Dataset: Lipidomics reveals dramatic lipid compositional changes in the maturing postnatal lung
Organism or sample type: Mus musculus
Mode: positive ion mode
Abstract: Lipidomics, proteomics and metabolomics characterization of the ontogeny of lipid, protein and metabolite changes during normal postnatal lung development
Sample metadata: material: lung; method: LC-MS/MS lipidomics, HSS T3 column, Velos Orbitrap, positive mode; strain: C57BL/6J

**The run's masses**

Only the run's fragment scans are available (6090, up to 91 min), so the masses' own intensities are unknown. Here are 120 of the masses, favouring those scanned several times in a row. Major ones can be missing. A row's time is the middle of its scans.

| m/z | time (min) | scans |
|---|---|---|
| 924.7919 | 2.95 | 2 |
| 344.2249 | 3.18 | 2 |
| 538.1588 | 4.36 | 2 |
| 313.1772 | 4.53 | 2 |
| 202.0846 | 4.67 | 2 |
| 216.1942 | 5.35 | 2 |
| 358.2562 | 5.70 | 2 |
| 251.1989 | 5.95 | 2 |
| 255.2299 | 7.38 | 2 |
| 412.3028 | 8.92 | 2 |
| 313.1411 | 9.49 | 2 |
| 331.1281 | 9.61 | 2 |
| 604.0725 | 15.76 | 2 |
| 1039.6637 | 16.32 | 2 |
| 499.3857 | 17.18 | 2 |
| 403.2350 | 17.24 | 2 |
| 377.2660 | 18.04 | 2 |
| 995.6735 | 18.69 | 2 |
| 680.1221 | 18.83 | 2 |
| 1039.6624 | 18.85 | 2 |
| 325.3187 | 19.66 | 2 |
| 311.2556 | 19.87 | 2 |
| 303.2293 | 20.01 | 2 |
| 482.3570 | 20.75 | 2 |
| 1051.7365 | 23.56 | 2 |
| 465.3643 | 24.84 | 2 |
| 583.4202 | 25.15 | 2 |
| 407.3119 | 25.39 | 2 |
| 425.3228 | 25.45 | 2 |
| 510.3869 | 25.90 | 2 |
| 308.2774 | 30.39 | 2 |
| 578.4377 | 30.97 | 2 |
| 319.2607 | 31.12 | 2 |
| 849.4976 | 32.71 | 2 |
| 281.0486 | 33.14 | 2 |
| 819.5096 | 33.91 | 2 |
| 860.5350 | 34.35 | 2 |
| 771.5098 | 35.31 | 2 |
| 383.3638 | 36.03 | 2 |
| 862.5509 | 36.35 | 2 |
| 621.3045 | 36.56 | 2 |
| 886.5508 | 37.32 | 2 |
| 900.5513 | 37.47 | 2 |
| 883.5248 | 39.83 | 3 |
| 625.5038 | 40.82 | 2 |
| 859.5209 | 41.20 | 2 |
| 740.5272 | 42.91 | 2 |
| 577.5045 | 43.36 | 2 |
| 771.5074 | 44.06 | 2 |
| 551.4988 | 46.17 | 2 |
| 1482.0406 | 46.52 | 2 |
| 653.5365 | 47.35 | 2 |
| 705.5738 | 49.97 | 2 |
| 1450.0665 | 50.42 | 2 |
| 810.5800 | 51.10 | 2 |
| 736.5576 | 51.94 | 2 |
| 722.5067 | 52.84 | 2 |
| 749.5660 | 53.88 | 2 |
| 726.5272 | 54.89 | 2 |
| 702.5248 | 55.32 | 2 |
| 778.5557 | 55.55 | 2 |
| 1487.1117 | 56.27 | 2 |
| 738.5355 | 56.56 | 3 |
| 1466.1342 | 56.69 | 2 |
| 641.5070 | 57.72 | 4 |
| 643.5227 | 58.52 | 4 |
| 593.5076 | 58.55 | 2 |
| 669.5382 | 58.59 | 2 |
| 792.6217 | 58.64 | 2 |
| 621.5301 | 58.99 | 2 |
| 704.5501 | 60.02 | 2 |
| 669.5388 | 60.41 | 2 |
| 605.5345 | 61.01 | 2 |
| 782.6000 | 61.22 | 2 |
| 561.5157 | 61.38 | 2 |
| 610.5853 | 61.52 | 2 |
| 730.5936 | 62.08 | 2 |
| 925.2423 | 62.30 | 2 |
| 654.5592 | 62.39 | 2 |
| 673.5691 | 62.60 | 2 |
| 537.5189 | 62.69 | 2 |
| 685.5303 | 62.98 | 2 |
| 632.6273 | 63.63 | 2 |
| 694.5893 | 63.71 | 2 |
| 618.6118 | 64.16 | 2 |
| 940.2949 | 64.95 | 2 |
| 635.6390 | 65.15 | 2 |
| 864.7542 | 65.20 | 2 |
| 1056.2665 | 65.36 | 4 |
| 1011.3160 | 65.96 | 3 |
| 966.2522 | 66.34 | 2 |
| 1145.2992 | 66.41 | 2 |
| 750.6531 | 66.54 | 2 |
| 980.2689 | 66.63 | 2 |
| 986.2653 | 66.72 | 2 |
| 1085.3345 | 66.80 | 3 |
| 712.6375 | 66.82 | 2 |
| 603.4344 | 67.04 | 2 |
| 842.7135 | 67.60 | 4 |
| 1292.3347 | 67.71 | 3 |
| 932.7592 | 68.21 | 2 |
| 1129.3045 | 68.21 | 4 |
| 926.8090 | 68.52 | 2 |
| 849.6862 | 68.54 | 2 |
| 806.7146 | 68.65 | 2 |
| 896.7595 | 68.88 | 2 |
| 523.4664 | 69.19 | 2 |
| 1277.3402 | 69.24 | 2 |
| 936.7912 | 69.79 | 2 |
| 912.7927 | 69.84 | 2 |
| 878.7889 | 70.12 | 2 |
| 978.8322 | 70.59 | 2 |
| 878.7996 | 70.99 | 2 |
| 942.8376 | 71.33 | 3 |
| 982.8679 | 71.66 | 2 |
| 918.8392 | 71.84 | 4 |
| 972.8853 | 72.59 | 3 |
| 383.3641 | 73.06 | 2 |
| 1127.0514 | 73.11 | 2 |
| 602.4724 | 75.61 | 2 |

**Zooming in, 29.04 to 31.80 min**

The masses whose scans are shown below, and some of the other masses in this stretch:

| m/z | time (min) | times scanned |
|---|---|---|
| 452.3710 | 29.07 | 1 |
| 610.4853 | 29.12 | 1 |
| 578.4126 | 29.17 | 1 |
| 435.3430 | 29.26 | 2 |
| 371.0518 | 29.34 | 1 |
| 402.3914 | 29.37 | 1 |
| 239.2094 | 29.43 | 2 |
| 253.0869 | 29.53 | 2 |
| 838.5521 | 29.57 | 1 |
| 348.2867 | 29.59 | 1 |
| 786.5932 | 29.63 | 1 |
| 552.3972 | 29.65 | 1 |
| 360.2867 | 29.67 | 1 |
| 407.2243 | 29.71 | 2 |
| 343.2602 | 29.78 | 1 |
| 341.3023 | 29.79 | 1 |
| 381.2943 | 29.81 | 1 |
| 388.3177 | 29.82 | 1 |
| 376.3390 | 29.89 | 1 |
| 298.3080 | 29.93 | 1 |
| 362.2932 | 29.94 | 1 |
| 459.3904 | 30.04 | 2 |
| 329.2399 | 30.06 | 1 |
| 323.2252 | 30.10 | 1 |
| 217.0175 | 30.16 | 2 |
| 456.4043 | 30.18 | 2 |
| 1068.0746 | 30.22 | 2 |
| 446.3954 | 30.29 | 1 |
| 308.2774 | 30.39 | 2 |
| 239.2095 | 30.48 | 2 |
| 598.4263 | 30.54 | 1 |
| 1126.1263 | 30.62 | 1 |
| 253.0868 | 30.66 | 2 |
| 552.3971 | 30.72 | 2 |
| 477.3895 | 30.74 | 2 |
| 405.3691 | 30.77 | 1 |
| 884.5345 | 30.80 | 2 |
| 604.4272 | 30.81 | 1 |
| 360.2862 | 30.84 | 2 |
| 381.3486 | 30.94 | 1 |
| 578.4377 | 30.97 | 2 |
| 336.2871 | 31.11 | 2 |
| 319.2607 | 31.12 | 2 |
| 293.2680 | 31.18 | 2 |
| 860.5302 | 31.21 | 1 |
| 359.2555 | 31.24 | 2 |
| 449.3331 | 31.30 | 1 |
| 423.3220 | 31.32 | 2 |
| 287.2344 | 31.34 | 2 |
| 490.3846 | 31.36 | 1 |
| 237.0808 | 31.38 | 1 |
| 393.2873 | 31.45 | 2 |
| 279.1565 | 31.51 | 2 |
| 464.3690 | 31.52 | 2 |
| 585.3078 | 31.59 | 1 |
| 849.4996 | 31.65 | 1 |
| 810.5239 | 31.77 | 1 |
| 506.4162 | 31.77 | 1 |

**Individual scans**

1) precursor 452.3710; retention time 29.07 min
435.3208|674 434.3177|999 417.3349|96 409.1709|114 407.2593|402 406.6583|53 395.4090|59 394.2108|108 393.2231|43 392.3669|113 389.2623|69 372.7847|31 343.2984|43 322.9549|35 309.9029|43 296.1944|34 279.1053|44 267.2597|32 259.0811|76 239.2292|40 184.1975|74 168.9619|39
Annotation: Tentative composition C27H50NO4+. This scan alone may not settle the call. Some main peaks are unassigned, so the spectrum may be mixed.

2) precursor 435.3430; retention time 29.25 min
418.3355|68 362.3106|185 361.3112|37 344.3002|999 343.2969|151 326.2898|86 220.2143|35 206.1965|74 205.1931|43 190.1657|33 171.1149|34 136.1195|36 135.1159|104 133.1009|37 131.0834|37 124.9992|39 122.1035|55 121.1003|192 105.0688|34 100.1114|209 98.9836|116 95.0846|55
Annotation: The ion is C27H47O4+. Some main peaks are unassigned, so the spectrum may be mixed.

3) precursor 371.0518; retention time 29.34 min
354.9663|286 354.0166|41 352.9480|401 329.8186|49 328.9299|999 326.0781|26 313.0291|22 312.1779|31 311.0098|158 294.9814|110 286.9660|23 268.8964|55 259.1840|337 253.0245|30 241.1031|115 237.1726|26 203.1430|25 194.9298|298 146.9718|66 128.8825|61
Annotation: Likely metal adduct ion. This scan alone may not settle the call. Confidence 0.60.

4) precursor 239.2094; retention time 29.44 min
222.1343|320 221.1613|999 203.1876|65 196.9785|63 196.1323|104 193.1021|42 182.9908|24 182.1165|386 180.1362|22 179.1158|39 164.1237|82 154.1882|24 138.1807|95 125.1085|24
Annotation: The ion is C14H27N2O+. This scan alone may not settle the call. Some main peaks are unassigned, so the spectrum may be mixed.

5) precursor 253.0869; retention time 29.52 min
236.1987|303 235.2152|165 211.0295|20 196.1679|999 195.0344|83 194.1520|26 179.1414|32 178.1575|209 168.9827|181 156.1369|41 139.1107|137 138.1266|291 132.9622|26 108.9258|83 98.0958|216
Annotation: Low-mass fragments fit 139.1107 C9H15O+.

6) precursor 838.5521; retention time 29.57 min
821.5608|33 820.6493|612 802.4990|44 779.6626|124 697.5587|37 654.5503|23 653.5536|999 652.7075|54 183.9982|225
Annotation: Likely the lipid PS 40:5 (C46H80NO10P, [M+H]+). Confidence 0.80.
Annotated peaks:
  183.9982: C7H4O6+•

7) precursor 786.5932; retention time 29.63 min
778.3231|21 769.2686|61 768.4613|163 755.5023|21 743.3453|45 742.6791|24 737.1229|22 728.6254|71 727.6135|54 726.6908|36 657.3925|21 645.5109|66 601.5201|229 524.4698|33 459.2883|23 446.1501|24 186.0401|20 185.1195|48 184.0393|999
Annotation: Tentative composition C44H85NO8P+.

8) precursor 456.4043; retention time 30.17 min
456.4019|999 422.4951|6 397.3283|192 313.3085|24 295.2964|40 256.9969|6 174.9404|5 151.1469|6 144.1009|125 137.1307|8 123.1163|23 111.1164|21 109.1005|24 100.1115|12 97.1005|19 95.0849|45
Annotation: Low-mass fragments fit 144.1009 C7H14NO2+, 123.1163 C9H15+, 111.1164 C8H15+, 109.1005 C8H13+, 100.1115 C6H14N+, 97.1005 C7H13+, 95.0849 C7H11+.

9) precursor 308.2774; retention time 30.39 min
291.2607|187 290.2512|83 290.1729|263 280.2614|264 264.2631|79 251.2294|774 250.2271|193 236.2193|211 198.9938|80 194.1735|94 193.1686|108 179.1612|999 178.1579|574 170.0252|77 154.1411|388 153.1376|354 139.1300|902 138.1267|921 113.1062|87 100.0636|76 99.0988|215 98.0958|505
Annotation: Low-mass fragments fit 113.1062 C6H13N2+, 98.0958 C6H12N+.

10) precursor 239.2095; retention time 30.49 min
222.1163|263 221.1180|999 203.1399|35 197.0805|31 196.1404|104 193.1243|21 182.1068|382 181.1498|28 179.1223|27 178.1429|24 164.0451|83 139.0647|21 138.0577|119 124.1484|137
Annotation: The ion is C14H27N2O+. This scan alone may not settle the call. Some main peaks are unassigned, so the spectrum may be mixed.

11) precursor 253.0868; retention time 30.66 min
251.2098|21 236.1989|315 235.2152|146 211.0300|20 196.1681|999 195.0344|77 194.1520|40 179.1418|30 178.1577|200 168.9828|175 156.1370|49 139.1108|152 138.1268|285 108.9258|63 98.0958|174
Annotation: Low-mass fragments fit 139.1108 C9H15O+.

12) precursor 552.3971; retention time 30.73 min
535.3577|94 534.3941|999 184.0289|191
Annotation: Tentative composition C28H59NO7P+.

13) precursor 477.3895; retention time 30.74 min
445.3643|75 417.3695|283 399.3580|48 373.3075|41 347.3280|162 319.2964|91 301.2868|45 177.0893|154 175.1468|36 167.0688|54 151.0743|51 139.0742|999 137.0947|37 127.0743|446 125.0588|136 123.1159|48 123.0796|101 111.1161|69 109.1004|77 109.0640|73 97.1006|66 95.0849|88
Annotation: The ion is C30H53O4+. Confidence 0.99.
Annotated peaks:
  95.0849: C7H11+
  97.1006: C7H13+
  109.0640: C7H9O+
  109.1004: C8H13+
  111.1161: C8H15+
  123.0796: C8H11O+
  123.1159: C9H15+
  125.0588: C7H9O2+
  127.0743: C7H11O2+
  139.0742: C8H11O2+
  151.0743: C9H11O2+
  167.0688: C9H11O3+
  177.0893: C11H13O2+
  301.2868: C22H37+
  319.2964: C22H39O+
  347.3280: C24H43O+
  373.3075: C25H41O2+
  399.3580: C28H47O+ loss of C2H6O3
  417.3695: C28H49O2+ loss of C2H4O2
  445.3643: C29H49O3+ loss of CH4O

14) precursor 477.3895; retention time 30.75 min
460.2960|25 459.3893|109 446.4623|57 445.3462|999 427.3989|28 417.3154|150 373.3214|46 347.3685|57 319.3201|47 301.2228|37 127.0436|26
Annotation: The ion is C30H53O4+. This scan alone may not settle the call. Some main peaks are unassigned, so the spectrum may be mixed.

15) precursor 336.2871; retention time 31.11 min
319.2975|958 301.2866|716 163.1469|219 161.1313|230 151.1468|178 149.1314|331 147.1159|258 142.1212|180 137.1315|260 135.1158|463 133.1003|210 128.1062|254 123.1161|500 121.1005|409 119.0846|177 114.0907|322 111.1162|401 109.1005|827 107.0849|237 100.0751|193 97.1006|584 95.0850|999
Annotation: The ion is C21H38NO2+. Confidence 0.93.
Annotated peaks:
  95.0850: C7H11+
  97.1006: C7H13+
  107.0849: C8H11+
  109.1005: C8H13+
  111.1162: C8H15+
  119.0846: C9H11+
  121.1005: C9H13+
  123.1161: C9H15+
  133.1003: C10H13+
  135.1158: C10H15+
  137.1315: C10H17+
  147.1159: C11H15+
  149.1314: C11H17+
  151.1468: C11H19+
  161.1313: C12H17+
  163.1469: C12H19+

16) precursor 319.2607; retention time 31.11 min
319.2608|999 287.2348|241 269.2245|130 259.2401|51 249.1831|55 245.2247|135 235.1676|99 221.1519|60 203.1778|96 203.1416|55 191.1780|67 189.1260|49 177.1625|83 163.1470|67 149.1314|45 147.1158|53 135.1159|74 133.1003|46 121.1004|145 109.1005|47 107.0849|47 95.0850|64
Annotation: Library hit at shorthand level: FA 20:4 methyl ester | C21H34O2 | [M+H]+. The chain is known only by its carbons and double bonds.
Annotated peaks:
  95.0850: C7H11+
  107.0849: C8H11+
  109.1005: C8H13+
  121.1004: C9H13+
  133.1003: C10H13+
  135.1159: C10H15+
  147.1158: C11H15+
  149.1314: C11H17+
  163.1470: C12H19+
  177.1625: C13H21+
  189.1260: C13H17O+
  191.1780: C14H23+
  203.1416: C14H19O+
  203.1778: C15H23+
  221.1519: C14H21O2+ loss of C7H14
  235.1676: C15H23O2+ loss of C6H12
  245.2247: C18H29+ loss of C3H6O2
  249.1831: C16H25O2+ loss of C5H10
  259.2401: C19H31+ loss of C2H4O2
  269.2245: C20H29+
  287.2348: C20H31O+ loss of CH4O
  319.2608: precursor

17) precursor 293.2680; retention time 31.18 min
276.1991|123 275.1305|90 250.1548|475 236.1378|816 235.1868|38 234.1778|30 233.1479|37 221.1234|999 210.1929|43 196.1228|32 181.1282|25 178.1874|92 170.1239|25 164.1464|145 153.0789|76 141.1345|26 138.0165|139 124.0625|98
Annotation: The ion is C17H33N4+. This scan alone may not settle the call. Some main peaks are unassigned, so the spectrum may be mixed.

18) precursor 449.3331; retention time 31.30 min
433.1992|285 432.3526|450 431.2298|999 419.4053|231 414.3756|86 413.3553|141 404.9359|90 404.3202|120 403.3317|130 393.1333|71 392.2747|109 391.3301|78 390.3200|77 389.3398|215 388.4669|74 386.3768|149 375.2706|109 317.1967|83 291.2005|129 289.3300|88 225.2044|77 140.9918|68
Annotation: Tentative composition C26H45N2O4+. Some main peaks are unassigned, so the spectrum may be mixed.

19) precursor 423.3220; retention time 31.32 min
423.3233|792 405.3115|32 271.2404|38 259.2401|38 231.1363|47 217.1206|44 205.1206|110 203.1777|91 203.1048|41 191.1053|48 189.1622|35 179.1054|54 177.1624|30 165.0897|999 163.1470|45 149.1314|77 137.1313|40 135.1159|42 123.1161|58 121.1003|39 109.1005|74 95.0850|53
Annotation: The ion is C29H43O2+. Confidence 1.00.
Annotated peaks:
  95.0850: C7H11+
  109.1005: C8H13+
  123.1161: C9H15+
  135.1159: C10H15+
  137.1313: C10H17+
  149.1314: C11H17+
  163.1470: C12H19+
  165.0897: C10H13O2+
  179.1054: C11H15O2+
  191.1053: C12H15O2+
  203.1048: C13H15O2+
  203.1777: C15H23+
  205.1206: C13H17O2+
  217.1206: C14H17O2+
  231.1363: C15H19O2+
  423.3233: precursor

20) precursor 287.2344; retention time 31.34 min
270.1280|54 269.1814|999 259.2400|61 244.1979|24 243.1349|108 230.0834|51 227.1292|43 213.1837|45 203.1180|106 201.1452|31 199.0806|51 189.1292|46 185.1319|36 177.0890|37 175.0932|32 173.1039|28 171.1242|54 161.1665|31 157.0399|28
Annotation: The ion is C20H31O+. This scan alone may not settle the call. Some main peaks are unassigned, so the spectrum may be mixed.

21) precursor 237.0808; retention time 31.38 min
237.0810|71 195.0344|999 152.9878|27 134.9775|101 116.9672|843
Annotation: Likely inorganic or metal-containing ion. Confidence 0.93.

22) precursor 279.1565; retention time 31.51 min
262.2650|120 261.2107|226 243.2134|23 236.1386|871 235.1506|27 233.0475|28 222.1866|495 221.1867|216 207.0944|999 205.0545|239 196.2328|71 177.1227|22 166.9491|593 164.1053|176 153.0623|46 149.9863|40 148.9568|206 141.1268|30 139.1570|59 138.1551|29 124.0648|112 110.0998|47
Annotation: Tentative composition C16H23O4+. Some main peaks are unassigned, so the spectrum may be mixed.

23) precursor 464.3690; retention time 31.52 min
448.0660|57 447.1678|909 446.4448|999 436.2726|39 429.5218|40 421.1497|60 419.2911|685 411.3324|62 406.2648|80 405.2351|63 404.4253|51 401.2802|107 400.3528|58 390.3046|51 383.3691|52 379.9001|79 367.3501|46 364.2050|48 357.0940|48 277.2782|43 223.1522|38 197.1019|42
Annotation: Tentative composition C28H50NO4+. Some main peaks are unassigned, so the spectrum may be mixed.

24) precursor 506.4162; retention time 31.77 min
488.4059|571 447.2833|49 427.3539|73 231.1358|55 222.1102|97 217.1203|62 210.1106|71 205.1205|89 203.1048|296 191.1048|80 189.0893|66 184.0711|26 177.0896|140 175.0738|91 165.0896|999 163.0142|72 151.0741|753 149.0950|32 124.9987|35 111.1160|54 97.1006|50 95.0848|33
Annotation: Tentative composition C31H56NO4+. Confidence 0.59.
Annotated peaks:
  97.1006: C7H13+
  111.1160: C8H15+
  151.0741: C9H11O2+
  165.0896: C10H13O2+
  175.0738: C11H11O2+
  177.0896: C11H13O2+
  189.0893: C12H13O2+
  191.1048: C12H15O2+
  203.1048: C13H15O2+
  205.1205: C13H17O2+
  210.1106: C11H16NO3+
  217.1203: C14H17O2+
  222.1102: C12H16NO3+
  231.1358: C15H19O2+
  427.3539: C29H47O2+
  488.4059: C31H54NO3+ loss of H2O

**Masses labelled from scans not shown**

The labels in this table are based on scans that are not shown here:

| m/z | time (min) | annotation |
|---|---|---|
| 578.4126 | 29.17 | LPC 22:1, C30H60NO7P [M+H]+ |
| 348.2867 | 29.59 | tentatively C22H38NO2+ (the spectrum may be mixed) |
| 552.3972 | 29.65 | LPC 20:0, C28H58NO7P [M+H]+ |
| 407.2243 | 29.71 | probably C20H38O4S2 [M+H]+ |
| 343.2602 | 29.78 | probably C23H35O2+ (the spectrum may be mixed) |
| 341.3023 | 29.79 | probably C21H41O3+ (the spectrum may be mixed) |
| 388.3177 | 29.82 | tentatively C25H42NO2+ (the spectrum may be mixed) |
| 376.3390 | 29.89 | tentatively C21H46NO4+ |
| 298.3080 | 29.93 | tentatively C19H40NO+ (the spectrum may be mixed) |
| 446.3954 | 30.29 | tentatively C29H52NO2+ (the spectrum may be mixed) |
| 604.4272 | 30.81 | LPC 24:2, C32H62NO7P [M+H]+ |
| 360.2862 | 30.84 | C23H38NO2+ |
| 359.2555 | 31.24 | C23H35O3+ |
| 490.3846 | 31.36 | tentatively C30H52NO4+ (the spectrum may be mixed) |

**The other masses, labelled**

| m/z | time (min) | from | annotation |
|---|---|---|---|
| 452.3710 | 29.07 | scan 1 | tentatively C27H50NO4+ (the spectrum may be mixed) |
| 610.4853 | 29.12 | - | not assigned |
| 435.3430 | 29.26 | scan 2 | probably C27H47O4+ (the spectrum may be mixed) |
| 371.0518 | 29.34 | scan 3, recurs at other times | probably a metal adduct ion (perhaps background, or a peak's tail) |
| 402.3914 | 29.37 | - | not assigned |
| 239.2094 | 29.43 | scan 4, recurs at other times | probably C14H27N2O+ (the spectrum may be mixed) (perhaps background, or a peak's tail) |
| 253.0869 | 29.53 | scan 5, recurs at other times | not assigned (perhaps background, or a peak's tail) |
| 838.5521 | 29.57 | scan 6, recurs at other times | likely PS 40:5, C46H80NO10P [M+H]+ (perhaps background, or a peak's tail) |
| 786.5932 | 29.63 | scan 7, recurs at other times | tentatively C44H85NO8P+ (perhaps background, or a peak's tail) |
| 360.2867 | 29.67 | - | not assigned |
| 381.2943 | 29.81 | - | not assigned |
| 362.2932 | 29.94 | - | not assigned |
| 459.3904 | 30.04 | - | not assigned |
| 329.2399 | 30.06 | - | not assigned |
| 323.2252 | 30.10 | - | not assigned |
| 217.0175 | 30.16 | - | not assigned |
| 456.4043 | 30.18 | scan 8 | not assigned |
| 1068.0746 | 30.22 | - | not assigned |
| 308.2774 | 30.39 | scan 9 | not assigned |
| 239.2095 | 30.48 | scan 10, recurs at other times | probably C14H27N2O+ (the spectrum may be mixed) (perhaps background, or a peak's tail) |
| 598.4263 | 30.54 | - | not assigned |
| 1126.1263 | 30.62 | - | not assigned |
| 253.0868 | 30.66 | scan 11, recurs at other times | not assigned (perhaps background, or a peak's tail) |
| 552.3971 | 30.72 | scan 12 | tentatively C28H59NO7P+ |
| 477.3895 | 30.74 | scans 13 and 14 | C30H53O4+ |
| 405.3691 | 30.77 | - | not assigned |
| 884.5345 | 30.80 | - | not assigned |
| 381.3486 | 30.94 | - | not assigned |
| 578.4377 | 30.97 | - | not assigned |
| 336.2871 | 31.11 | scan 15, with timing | probably [M+NH4]+ of the molecule that gives 319.2607 (putatively FA 20:4 methyl ester) |
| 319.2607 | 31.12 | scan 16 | putatively FA 20:4 methyl ester, C21H34O2 [M+H]+ |
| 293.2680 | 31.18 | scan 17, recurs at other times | probably C17H33N4+ (the spectrum may be mixed) (perhaps background, or a peak's tail) |
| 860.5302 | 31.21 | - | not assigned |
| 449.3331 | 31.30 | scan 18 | tentatively C26H45N2O4+ (the spectrum may be mixed) |
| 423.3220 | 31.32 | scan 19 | C29H43O2+ |
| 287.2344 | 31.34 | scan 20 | probably C20H31O+ (the spectrum may be mixed) |
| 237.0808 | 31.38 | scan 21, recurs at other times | probably an inorganic or metal-containing ion (perhaps background, or a peak's tail) |
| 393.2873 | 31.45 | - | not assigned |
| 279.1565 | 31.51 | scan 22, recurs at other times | tentatively C16H23O4+ (the spectrum may be mixed) (perhaps background, or a peak's tail) |
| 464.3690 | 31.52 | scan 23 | tentatively C28H50NO4+ (the spectrum may be mixed) |
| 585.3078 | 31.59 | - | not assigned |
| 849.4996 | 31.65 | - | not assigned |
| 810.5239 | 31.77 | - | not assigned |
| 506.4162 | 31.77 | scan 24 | tentatively C31H56NO4+ |

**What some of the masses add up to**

- At 31.12 min, 2 masses probably come from one molecule, putatively FA 20:4 methyl ester (C21H34O2): 319.2607 [M+H]+ and 336.2871 [M+NH4]+.